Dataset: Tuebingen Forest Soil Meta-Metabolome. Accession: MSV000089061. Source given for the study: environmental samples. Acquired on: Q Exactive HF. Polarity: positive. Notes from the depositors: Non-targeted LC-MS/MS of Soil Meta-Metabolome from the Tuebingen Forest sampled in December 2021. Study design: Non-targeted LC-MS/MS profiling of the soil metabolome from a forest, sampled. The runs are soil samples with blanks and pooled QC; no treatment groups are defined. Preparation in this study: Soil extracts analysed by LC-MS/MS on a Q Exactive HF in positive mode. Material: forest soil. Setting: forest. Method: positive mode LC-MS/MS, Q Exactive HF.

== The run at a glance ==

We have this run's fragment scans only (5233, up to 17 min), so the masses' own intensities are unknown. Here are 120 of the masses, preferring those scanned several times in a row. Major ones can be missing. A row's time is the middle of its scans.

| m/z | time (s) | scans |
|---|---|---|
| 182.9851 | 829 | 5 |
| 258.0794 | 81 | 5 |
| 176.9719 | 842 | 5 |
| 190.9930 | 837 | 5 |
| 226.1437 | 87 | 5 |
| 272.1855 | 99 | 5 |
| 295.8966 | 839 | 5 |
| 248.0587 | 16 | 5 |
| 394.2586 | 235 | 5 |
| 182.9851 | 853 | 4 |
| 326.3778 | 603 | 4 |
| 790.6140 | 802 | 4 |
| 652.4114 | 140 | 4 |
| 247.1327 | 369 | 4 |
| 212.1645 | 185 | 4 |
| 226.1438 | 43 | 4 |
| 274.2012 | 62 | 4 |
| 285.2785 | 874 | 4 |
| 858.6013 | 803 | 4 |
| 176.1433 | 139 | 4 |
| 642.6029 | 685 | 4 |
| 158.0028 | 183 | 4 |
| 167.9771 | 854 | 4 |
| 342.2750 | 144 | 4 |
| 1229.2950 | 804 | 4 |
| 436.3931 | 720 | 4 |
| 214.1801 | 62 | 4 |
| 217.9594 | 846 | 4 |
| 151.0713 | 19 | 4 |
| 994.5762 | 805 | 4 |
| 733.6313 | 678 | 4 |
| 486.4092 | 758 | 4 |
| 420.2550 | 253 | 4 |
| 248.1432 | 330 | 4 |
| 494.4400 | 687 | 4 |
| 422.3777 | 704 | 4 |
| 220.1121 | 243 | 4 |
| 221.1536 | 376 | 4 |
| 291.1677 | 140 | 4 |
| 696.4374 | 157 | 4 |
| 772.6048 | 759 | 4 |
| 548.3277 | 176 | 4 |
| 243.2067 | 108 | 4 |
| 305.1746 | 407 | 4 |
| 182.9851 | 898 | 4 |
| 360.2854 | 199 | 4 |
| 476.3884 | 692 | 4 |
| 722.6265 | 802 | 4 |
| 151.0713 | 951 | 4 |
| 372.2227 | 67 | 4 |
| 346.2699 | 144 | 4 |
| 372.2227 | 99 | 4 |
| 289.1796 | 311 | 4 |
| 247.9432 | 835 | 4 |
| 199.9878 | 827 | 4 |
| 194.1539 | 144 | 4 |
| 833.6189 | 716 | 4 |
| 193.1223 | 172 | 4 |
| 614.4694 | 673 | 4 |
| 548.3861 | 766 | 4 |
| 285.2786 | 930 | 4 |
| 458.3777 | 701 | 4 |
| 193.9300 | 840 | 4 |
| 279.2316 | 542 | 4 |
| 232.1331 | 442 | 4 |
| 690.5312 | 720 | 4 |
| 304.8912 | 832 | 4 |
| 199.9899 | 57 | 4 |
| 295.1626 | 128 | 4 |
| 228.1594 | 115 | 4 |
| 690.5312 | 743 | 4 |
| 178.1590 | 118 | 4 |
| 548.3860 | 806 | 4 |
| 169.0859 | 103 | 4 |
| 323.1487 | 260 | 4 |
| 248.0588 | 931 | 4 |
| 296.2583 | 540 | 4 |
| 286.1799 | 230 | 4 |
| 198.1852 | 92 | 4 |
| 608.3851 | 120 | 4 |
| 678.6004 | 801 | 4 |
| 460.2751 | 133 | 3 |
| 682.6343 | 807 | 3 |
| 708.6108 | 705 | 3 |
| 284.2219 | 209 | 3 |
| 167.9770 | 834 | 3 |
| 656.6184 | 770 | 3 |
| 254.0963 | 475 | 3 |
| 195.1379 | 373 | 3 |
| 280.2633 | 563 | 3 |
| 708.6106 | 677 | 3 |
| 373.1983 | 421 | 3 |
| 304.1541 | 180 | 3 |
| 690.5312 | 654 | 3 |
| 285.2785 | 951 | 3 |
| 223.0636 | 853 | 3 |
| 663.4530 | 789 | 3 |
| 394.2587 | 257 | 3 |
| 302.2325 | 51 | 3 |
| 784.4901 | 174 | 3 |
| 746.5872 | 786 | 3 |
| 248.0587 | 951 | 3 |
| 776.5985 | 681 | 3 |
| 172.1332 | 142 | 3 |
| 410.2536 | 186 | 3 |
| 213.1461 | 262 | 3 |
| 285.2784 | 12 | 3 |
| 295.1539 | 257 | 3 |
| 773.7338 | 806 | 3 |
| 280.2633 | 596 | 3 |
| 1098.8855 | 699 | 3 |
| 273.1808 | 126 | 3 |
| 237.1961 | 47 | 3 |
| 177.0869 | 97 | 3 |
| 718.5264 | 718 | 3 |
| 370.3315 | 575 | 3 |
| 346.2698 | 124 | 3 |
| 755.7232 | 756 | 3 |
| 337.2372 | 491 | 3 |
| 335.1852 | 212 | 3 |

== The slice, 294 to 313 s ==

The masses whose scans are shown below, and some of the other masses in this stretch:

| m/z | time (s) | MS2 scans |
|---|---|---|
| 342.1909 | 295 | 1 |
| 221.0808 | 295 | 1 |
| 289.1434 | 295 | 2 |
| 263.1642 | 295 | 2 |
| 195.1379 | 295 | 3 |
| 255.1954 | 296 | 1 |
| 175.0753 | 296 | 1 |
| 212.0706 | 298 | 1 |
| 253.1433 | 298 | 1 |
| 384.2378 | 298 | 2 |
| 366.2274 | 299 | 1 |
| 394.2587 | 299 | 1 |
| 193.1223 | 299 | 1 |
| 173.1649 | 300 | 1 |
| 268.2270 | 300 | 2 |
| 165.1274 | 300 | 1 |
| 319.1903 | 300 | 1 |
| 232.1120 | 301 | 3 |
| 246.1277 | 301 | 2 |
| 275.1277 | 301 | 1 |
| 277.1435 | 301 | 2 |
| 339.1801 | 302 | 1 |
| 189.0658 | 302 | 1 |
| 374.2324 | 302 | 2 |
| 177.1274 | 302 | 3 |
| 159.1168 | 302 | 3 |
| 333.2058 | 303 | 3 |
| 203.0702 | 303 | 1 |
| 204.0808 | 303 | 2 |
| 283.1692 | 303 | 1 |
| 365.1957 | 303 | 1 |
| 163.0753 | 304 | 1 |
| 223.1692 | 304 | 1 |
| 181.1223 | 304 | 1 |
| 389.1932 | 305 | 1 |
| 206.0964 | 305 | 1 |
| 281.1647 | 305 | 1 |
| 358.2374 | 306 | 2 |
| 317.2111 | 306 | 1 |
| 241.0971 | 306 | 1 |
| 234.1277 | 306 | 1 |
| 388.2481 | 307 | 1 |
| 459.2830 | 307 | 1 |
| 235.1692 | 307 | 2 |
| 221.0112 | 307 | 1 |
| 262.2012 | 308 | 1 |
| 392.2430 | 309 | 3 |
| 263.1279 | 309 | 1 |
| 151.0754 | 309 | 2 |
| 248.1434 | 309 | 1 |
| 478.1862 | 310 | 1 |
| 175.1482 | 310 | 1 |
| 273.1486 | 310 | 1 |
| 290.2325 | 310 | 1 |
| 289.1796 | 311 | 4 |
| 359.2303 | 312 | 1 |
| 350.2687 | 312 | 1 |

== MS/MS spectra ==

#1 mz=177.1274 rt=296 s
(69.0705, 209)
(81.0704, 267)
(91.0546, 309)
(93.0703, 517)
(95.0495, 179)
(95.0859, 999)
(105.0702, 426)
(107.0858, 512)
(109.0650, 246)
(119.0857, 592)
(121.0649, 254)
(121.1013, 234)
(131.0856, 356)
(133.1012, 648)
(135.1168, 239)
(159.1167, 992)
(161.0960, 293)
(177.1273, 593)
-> The ion is C12H17O+. Estimated probability 1.00.
Peak formulas, by exact mass:
  69.0705 = C5H9+
  81.0704 = C6H9+ (loss of C6H8O)
  91.0546 = C7H7+ (loss of C5H10O)
  93.0703 = C7H9+ (loss of C5H8O)
  95.0495 = C6H7O+ (loss of C6H10)
  95.0859 = C7H11+ (loss of C5H6O)
  105.0702 = C8H9+ (loss of C4H8O)
  107.0858 = C8H11+ (loss of C4H6O)
  109.0650 = C7H9O+ (loss of C5H8)
  119.0857 = C9H11+ (loss of C3H6O)
  121.0649 = C8H9O+ (loss of C4H8)
  135.1168 = C10H15+ (loss of C2H2O)
  161.0960 = C11H13O+ (loss of CH4)
  177.1273 = C12H17O+ (precursor)

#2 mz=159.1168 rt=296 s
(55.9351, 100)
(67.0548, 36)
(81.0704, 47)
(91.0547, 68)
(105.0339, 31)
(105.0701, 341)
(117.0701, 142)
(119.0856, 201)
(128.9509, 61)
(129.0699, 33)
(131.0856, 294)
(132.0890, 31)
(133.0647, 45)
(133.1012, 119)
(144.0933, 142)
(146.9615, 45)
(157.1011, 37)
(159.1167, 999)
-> The ion is C12H15+. Estimated probability 0.94.
Peak formulas, by exact mass:
  67.0548 = C5H7+ (loss of C7H8)
  81.0704 = C6H9+ (loss of C6H6)
  91.0547 = C7H7+ (loss of C5H8)
  105.0701 = C8H9+ (loss of C4H6)
  117.0701 = C9H9+ (loss of C3H6)
  119.0856 = C9H11+ (loss of C3H4)
  129.0699 = C10H9+ (loss of C2H6)
  144.0933 = C11H12+•

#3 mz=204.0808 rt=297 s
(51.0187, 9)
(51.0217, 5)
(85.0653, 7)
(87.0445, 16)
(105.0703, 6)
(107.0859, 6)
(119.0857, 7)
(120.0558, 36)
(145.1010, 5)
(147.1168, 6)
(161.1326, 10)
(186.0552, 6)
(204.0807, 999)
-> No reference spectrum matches. No confident formula. By mass alone: 107.0859 C8H11+, 87.0445 C4H7O2+, 85.0653 C5H9O+.

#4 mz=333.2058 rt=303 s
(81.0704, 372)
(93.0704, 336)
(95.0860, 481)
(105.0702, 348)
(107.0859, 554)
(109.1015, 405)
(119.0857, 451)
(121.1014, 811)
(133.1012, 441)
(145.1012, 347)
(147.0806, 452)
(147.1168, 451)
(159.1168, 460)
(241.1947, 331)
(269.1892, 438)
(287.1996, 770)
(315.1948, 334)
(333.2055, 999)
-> The ion is C20H29O4+. Estimated probability 1.00.
Peak formulas, by exact mass:
  81.0704 = C6H9+
  93.0704 = C7H9+
  95.0860 = C7H11+
  105.0702 = C8H9+
  107.0859 = C8H11+
  109.1015 = C8H13+
  119.0857 = C9H11+
  147.0806 = C10H11O+
  241.1947 = C18H25+ (loss of C2H4O4)
  333.2055 = C20H29O4+ (precursor)

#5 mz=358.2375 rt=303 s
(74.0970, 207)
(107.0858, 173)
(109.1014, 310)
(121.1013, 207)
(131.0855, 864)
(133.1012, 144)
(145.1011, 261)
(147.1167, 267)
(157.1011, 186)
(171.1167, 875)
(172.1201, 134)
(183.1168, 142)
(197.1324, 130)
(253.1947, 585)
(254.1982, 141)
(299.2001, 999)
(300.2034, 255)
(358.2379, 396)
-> Level 3: related to the [M+CH3CN+H]+ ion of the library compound, C=CC1(C)C=C2C(O)CC3C(C)(C(=O)O)CCCC3(C)C2CC1, with -H2 (-2.0157 Da). That gives C20H28O3 ([M+CH3CN+H]+). The scaffold is a hypothesis.
Peak formulas, by exact mass:
  107.0858 = C8H11+
  109.1014 = C8H13+
  157.1011 = C12H13+
  171.1167 = C13H15+
  183.1168 = C14H15+
  197.1324 = C15H17+
  253.1947 = C19H25+
  299.2001 = C20H27O2+ (loss of C2H5NO)
  358.2379 = C22H32NO3+ (precursor)

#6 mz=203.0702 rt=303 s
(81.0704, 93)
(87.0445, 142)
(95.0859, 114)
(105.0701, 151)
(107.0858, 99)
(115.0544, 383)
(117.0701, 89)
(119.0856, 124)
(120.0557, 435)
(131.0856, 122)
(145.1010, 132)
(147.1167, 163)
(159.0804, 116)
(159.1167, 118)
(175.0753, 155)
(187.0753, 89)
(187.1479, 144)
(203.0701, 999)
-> Ion formula probably C12H11O3+.

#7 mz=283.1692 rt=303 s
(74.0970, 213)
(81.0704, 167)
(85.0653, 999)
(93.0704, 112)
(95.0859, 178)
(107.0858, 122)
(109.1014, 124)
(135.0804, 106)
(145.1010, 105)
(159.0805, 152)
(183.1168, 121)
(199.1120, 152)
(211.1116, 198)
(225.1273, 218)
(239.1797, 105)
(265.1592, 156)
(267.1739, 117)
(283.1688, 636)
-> The ion is C19H23O2+. Estimated probability 1.00.
Peak formulas, by exact mass:
  81.0704 = C6H9+
  85.0653 = C5H9O+
  93.0704 = C7H9+
  95.0859 = C7H11+
  107.0858 = C8H11+
  109.1014 = C8H13+
  135.0804 = C9H11O+
  159.0805 = C11H11O+
  183.1168 = C14H15+
  199.1120 = C14H15O+ (loss of C5H8O)
  211.1116 = C15H15O+ (loss of C4H8O)
  225.1273 = C16H17O+ (loss of C3H6O)
  239.1797 = C18H23+ (loss of CO2)
  265.1592 = C19H21O+ (loss of H2O)
  283.1688 = C19H23O2+ (precursor)

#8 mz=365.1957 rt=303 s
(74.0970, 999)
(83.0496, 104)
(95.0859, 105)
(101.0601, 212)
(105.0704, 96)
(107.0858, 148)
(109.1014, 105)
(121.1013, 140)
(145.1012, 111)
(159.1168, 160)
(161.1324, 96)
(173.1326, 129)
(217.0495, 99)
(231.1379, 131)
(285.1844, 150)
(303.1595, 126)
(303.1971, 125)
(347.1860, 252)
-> C20H29O6+; most likely C20H28O6 as [M+H]+. No structure assigned. Estimated probability 0.74.
Peak formulas, by exact mass:
  83.0496 = C5H7O+
  95.0859 = C7H11+
  101.0601 = C5H9O2+
  105.0704 = C8H9+
  107.0858 = C8H11+
  109.1014 = C8H13+
  161.1324 = C12H17+
  173.1326 = C13H17+
  231.1379 = C15H19O2+
  285.1844 = C19H25O2+ (loss of CH4O4)
  303.1595 = C18H23O4+ (loss of C2H6O2)
  347.1860 = C20H27O5+ (loss of H2O)

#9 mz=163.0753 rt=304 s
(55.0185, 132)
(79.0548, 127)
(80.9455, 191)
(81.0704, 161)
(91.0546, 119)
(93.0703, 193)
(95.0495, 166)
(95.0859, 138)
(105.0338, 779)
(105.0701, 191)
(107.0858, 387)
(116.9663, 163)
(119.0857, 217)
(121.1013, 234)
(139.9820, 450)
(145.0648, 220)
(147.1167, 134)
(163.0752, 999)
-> The ion is C10H11O2+. Estimated probability 1.00.
Peak formulas, by exact mass:
  55.0185 = C3H3O+
  79.0548 = C6H7+ (loss of C4H4O2)
  81.0704 = C6H9+ (loss of C4H2O2)
  91.0546 = C7H7+ (loss of C3H4O2)
  93.0703 = C7H9+ (loss of C3H2O2)
  95.0495 = C6H7O+ (loss of C4H4O)
  105.0338 = C7H5O+ (loss of C3H6O)
  105.0701 = C8H9+ (loss of C2H2O2)
  107.0858 = C8H11+ (loss of C2O2)
  119.0857 = C9H11+ (loss of CO2)
  145.0648 = C10H9O+ (loss of H2O)
  163.0752 = C10H11O2+ (precursor)

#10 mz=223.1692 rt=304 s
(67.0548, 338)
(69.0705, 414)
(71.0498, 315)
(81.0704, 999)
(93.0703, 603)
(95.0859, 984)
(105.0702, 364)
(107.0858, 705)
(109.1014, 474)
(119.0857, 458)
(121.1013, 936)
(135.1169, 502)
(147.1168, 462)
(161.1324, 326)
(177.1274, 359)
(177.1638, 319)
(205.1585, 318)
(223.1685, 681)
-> The ion is C14H23O2+. Estimated probability 1.00.
Peak formulas, by exact mass:
  67.0548 = C5H7+
  69.0705 = C5H9+
  71.0498 = C4H7O+
  81.0704 = C6H9+
  93.0703 = C7H9+
  95.0859 = C7H11+
  105.0702 = C8H9+
  107.0858 = C8H11+
  109.1014 = C8H13+
  119.0857 = C9H11+
  135.1169 = C10H15+ (loss of C4H8O2)
  161.1324 = C12H17+ (loss of C2H6O2)
  177.1274 = C12H17O+ (loss of C2H6O)
  177.1638 = C13H21+ (loss of CH2O2)
  205.1585 = C14H21O+ (loss of H2O)
  223.1685 = C14H23O2+ (precursor)

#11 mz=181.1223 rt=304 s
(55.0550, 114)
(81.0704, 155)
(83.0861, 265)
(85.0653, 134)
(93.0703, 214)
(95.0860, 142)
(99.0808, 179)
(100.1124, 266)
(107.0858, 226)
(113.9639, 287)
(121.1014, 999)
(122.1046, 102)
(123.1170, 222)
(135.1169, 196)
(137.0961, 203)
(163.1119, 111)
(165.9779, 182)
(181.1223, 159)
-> The ion is C11H17O2+. Estimated probability 1.00.
Peak formulas, by exact mass:
  55.0550 = C4H7+
  81.0704 = C6H9+
  83.0861 = C6H11+ (loss of C5H6O2)
  85.0653 = C5H9O+ (loss of C6H8O)
  93.0703 = C7H9+ (loss of C4H8O2)
  95.0860 = C7H11+ (loss of C4H6O2)
  99.0808 = C6H11O+ (loss of C5H6O)
  107.0858 = C8H11+ (loss of C3H6O2)
  123.1170 = C9H15+ (loss of C2H2O2)
  135.1169 = C10H15+ (loss of CH2O2)
  137.0961 = C9H13O+ (loss of C2H4O)
  163.1119 = C11H15O+ (loss of H2O)
  181.1223 = C11H17O2+ (precursor)

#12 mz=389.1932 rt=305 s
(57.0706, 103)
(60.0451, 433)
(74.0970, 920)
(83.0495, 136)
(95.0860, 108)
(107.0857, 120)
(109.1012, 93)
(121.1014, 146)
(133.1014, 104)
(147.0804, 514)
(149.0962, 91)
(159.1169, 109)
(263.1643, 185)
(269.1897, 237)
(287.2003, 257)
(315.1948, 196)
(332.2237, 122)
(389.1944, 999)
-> Ion formula probably C20H30NaO6+. Estimated probability 0.81.
Peak formulas, by exact mass:
  57.0706 = C4H9+
  83.0495 = C5H7O+
  95.0860 = C7H11+
  107.0857 = C8H11+
  109.1012 = C8H13+
  147.0804 = C10H11O+
  149.0962 = C10H13O+
  263.1643 = C16H23O3+
  269.1897 = C19H25O+
  287.2003 = C19H27O2+
  389.1944 = C20H30NaO6+ (precursor)

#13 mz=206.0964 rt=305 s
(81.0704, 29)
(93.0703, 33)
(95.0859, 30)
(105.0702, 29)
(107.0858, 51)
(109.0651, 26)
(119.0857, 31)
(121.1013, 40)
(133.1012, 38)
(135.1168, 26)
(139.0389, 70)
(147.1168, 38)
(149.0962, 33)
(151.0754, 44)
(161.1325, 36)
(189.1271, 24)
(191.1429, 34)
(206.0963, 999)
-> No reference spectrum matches. No confident formula. By mass alone: 95.0859 C7H11+, 81.0704 C6H9+.

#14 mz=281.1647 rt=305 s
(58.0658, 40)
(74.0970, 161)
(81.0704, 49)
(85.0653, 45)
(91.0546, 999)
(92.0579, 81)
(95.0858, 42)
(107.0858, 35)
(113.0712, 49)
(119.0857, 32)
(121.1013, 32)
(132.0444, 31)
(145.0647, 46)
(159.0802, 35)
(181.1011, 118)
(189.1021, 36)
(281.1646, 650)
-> C18H21N2O+; most likely C18H20N2O as [M+H]+. No structure assigned. Estimated probability 0.93.
Structure candidates for C18H20N2O [M+H]+, most likely first:
  1,1-dibenzyl-3-prop-2-enylurea, C=CCNC(=O)N(Cc1ccccc1)Cc1ccccc1: 0.42
  1,1-dibenzyl-3-cyclopropylurea, O=C(NC1CC1)N(Cc1ccccc1)Cc1ccccc1: 0.08
  other: 0.50
Peak formulas, by exact mass:
  74.0970 = C4H12N+
  81.0704 = C6H9+
  85.0653 = C5H9O+
  91.0546 = C7H7+
  95.0858 = C7H11+
  113.0712 = C5H9N2O+
  145.0647 = C10H9O+
  181.1011 = C14H13+
  281.1646 = C18H21N2O+ (precursor)

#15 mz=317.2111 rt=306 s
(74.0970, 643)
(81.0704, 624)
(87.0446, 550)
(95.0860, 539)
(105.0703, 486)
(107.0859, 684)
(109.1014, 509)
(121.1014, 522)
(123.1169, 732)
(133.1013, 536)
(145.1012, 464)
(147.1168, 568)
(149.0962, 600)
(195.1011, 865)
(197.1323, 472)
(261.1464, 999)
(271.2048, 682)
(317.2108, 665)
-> C20H29O3+; most likely C20H28O3 as [M+H]+. No structure assigned. Estimated probability 0.85.
Structure candidates for C20H28O3 [M+H]+, most likely first:
  CC(C)(O)c1ccc2c(c1)CCC1C(C)(C(=O)O)CCCC21C: 0.44
  C=CC1(C)CC2CCC3C(C)(C(=O)O)CCCC3(C)C2=CC1=O: 0.18
  12-hydroxy-kaura-9(11),16-dien-18-oic acid, C=C1CC23CCC4C(C)(C(=O)O)CCCC4(C)C2=CC(O)C1C3: 0.11
  CC(C)c1ccc2c(c1)C(O)CC1C(C)(C(=O)O)CCCC21C: 0.07
  other: 0.20
Peak formulas, by exact mass:
  81.0704 = C6H9+
  87.0446 = C4H7O2+
  95.0860 = C7H11+
  105.0703 = C8H9+
  107.0859 = C8H11+
  109.1014 = C8H13+
  123.1169 = C9H15+
  149.0962 = C10H13O+
  195.1011 = C11H15O3+
  197.1323 = C15H17+
  317.2108 = C20H29O3+ (precursor)

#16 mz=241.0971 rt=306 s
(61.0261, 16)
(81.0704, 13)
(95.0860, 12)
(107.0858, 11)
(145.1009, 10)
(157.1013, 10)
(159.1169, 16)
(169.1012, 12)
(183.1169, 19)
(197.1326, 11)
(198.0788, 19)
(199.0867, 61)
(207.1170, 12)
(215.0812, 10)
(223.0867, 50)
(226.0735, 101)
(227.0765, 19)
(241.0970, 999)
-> C14H13N2O2+; most likely C14H12N2O2 as [M+H]+. No structure assigned. Estimated probability 0.80.
Peak formulas, by exact mass:
  81.0704 = C6H9+
  157.1013 = C12H13+ (loss of C2N2O2)
  169.1012 = C13H13+ (loss of CN2O2)
  198.0788 = C12H10N2O+•
  199.0867 = C12H11N2O+ (loss of C2H2O)
  215.0812 = C12H11N2O2+ (loss of C2H2)
  223.0867 = C14H11N2O+ (loss of H2O)
  226.0735 = C13H10N2O2+•
  241.0970 = C14H13N2O2+ (precursor)

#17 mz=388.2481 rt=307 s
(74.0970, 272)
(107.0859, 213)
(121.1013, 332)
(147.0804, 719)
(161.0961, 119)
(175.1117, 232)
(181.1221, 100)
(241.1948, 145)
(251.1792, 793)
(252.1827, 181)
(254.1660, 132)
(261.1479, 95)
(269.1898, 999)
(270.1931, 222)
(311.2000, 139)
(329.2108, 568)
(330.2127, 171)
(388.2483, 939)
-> Ion formula probably C23H34NO4+. Estimated probability 0.82.
Peak formulas, by exact mass:
  74.0970 = C4H12N+
  107.0859 = C8H11+
  147.0804 = C10H11O+
  161.0961 = C11H13O+
  175.1117 = C12H15O+
  181.1221 = C11H17O2+
  241.1948 = C18H25+
  251.1792 = C19H23+
  254.1660 = C18H22O+•
  269.1898 = C19H25O+
  329.2108 = C21H29O3+ (loss of C2H5NO)
  388.2483 = C23H34NO4+ (precursor)

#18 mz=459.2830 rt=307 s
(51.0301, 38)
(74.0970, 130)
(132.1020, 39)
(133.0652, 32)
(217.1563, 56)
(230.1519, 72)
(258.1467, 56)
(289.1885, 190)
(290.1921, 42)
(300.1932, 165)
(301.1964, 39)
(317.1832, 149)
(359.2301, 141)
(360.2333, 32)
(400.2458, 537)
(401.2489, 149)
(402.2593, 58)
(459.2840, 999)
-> C24H40N2NaO5+; most likely C24H40N2O5 as [M+Na]+. No structure assigned. Estimated probability 0.79.
Peak formulas, by exact mass:
  74.0970 = C4H12N+
  132.1020 = C6H14NO2+
  133.0652 = C9H9O+
  217.1563 = C13H22NaO+
  230.1519 = C13H21NNaO+
  258.1467 = C14H21NNaO2+
  289.1885 = C15H26N2NaO2+
  300.1932 = C17H27NNaO2+
  317.1832 = C16H26N2NaO3+
  359.2301 = C19H32N2NaO3+
  400.2458 = C22H35NNaO4+ (loss of C2H5NO)
  459.2840 = C24H40N2NaO5+ (precursor)

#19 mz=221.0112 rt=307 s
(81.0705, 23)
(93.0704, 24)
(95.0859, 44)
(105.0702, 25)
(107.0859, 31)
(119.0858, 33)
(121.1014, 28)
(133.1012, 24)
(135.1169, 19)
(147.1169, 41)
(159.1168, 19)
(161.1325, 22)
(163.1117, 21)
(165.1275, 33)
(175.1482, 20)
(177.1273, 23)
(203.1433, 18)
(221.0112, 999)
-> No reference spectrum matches. No confident formula. By mass alone: 81.0705 C6H9+.

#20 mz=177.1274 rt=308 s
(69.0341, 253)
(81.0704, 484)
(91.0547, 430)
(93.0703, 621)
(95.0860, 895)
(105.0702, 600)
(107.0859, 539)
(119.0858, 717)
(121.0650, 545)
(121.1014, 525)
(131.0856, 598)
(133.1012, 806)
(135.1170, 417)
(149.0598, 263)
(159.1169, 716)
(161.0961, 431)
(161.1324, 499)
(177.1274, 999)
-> The ion is C12H17O+. Estimated probability 1.00.
Peak formulas, by exact mass:
  69.0341 = C4H5O+
  81.0704 = C6H9+ (loss of C6H8O)
  91.0547 = C7H7+ (loss of C5H10O)
  93.0703 = C7H9+ (loss of C5H8O)
  95.0860 = C7H11+ (loss of C5H6O)
  105.0702 = C8H9+ (loss of C4H8O)
  107.0859 = C8H11+ (loss of C4H6O)
  119.0858 = C9H11+ (loss of C3H6O)
  121.0650 = C8H9O+ (loss of C4H8)
  135.1170 = C10H15+ (loss of C2H2O)
  161.0961 = C11H13O+ (loss of CH4)
  177.1274 = C12H17O+ (precursor)

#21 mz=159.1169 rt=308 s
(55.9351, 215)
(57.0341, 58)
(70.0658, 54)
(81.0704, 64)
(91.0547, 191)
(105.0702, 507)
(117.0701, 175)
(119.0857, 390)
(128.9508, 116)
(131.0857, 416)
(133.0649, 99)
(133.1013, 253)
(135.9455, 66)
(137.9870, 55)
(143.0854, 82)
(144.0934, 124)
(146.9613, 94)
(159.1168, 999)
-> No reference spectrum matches. No confident formula. Mass differences fit C3H6 to 117.0701, C5H8 to 91.0547, C6H6 to 81.0704. By mass alone: 143.0854 C11H11+, 119.0857 C9H11+, 117.0701 C9H9+, 105.0702 C8H9+, 91.0547 C7H7+, 81.0704 C6H9+. Commonly read as 91.0547 (benzyl or tropylium), though other structures fit.

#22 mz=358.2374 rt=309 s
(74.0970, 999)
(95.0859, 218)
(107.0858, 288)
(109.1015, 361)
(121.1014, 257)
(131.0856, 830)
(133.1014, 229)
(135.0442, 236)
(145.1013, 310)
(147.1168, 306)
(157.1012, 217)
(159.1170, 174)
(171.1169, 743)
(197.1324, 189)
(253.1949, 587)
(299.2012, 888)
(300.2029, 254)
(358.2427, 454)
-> C22H32NO3+; most likely C22H31NO3 as [M+H]+. No structure assigned. Estimated probability 0.81.
Peak formulas, by exact mass:
  74.0970 = C4H12N+
  95.0859 = C7H11+
  107.0858 = C8H11+
  109.1015 = C8H13+
  135.0442 = C8H7O2+
  157.1012 = C12H13+
  171.1169 = C13H15+
  197.1324 = C15H17+
  253.1949 = C19H25+
  299.2012 = C20H27O2+ (loss of C2H5NO)

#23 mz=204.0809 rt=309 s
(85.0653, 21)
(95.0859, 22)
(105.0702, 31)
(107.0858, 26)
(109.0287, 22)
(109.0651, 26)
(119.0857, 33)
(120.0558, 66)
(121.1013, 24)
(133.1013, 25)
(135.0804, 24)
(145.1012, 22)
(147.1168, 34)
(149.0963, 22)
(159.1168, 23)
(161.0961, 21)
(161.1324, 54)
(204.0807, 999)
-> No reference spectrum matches. No confident formula. By mass alone: 109.0651 C7H9O+, 95.0859 C7H11+, 85.0653 C5H9O+.

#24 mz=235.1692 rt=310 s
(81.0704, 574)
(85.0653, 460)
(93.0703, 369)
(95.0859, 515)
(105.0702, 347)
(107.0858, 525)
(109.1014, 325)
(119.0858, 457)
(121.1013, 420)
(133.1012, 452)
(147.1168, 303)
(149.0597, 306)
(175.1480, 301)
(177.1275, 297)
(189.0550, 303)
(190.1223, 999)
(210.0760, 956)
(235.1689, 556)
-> C15H23O2+; most likely C15H22O2 as [M+H]+. No structure assigned. Estimated probability 0.89.
Peak formulas, by exact mass:
  81.0704 = C6H9+
  85.0653 = C5H9O+
  93.0703 = C7H9+
  95.0859 = C7H11+
  105.0702 = C8H9+
  107.0858 = C8H11+
  109.1014 = C8H13+
  119.0858 = C9H11+
  149.0597 = C9H9O2+ (loss of C6H14)
  175.1480 = C13H19+ (loss of C2H4O2)
  177.1275 = C12H17O+ (loss of C3H6O)
  235.1689 = C15H23O2+ (precursor)

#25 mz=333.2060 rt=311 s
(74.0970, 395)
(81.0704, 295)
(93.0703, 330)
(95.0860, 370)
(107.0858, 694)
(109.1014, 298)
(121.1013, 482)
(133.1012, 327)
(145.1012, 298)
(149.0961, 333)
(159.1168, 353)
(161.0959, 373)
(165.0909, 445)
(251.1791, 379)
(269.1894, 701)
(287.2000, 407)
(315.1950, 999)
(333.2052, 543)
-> The ion is C20H29O4+. Estimated probability 1.00.
Peak formulas, by exact mass:
  81.0704 = C6H9+
  93.0703 = C7H9+
  95.0860 = C7H11+
  107.0858 = C8H11+
  109.1014 = C8H13+
  149.0961 = C10H13O+
  161.0959 = C11H13O+
  165.0909 = C10H13O2+
  251.1791 = C19H23+
  287.2000 = C19H27O2+ (loss of CH2O2)
  315.1950 = C20H27O3+ (loss of H2O)
  333.2052 = C20H29O4+ (precursor)

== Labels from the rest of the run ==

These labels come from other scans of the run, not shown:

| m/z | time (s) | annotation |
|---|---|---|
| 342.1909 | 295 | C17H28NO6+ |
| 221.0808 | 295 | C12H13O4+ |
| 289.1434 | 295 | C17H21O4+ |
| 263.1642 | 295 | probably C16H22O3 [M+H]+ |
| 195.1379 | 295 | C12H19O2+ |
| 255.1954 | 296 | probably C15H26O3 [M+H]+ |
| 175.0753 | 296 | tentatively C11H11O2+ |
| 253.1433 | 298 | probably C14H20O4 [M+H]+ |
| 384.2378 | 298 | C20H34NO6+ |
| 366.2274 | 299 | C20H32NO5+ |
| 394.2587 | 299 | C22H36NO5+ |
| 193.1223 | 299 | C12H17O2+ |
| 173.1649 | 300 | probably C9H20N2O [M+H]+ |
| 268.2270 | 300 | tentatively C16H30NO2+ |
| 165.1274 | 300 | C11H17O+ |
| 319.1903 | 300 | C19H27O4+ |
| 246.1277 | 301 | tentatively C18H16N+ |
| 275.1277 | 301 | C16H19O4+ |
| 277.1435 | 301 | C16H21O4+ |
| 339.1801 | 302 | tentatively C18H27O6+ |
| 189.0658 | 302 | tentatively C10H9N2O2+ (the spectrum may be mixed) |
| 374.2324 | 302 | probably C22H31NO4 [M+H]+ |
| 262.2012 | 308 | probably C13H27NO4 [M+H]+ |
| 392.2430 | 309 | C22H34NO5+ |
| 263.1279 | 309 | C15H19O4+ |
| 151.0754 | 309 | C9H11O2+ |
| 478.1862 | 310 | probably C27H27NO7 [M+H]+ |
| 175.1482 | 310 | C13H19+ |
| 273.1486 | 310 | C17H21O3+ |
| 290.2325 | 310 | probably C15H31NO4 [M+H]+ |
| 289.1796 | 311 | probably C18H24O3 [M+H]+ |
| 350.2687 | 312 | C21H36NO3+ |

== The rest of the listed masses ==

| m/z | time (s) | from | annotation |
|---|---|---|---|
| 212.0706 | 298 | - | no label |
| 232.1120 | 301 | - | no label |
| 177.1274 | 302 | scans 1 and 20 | C12H17O+ |
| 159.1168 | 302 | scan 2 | C12H15+ |
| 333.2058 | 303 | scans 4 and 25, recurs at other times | C20H29O4+ (perhaps background, or a peak's tail) |
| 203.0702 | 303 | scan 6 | tentatively C12H11O3+ |
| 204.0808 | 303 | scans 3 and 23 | no label |
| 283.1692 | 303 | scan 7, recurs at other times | C19H23O2+ (perhaps background, or a peak's tail) |
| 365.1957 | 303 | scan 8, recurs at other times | probably C20H28O6 [M+H]+ (perhaps background, or a peak's tail) |
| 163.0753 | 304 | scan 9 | C10H11O2+ |
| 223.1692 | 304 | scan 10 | C14H23O2+ |
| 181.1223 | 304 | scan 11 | C11H17O2+ |
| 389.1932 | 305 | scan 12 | tentatively C20H30NaO6+ |
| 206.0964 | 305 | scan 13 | no label |
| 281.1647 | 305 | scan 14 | probably C18H20N2O [M+H]+ |
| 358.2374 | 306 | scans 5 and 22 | probably C20H28O3 [M+CH3CN+H]+ |
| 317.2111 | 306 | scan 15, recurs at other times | probably C20H28O3 [M+H]+ (perhaps background, or a peak's tail) |
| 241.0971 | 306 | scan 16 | probably C14H12N2O2 [M+H]+ |
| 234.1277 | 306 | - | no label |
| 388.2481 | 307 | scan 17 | tentatively C23H34NO4+ |
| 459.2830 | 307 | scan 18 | probably C24H40N2O5 [M+Na]+ |
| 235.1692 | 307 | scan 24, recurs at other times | probably C15H22O2 [M+H]+ (perhaps background, or a peak's tail) |
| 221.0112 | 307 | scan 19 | no label |
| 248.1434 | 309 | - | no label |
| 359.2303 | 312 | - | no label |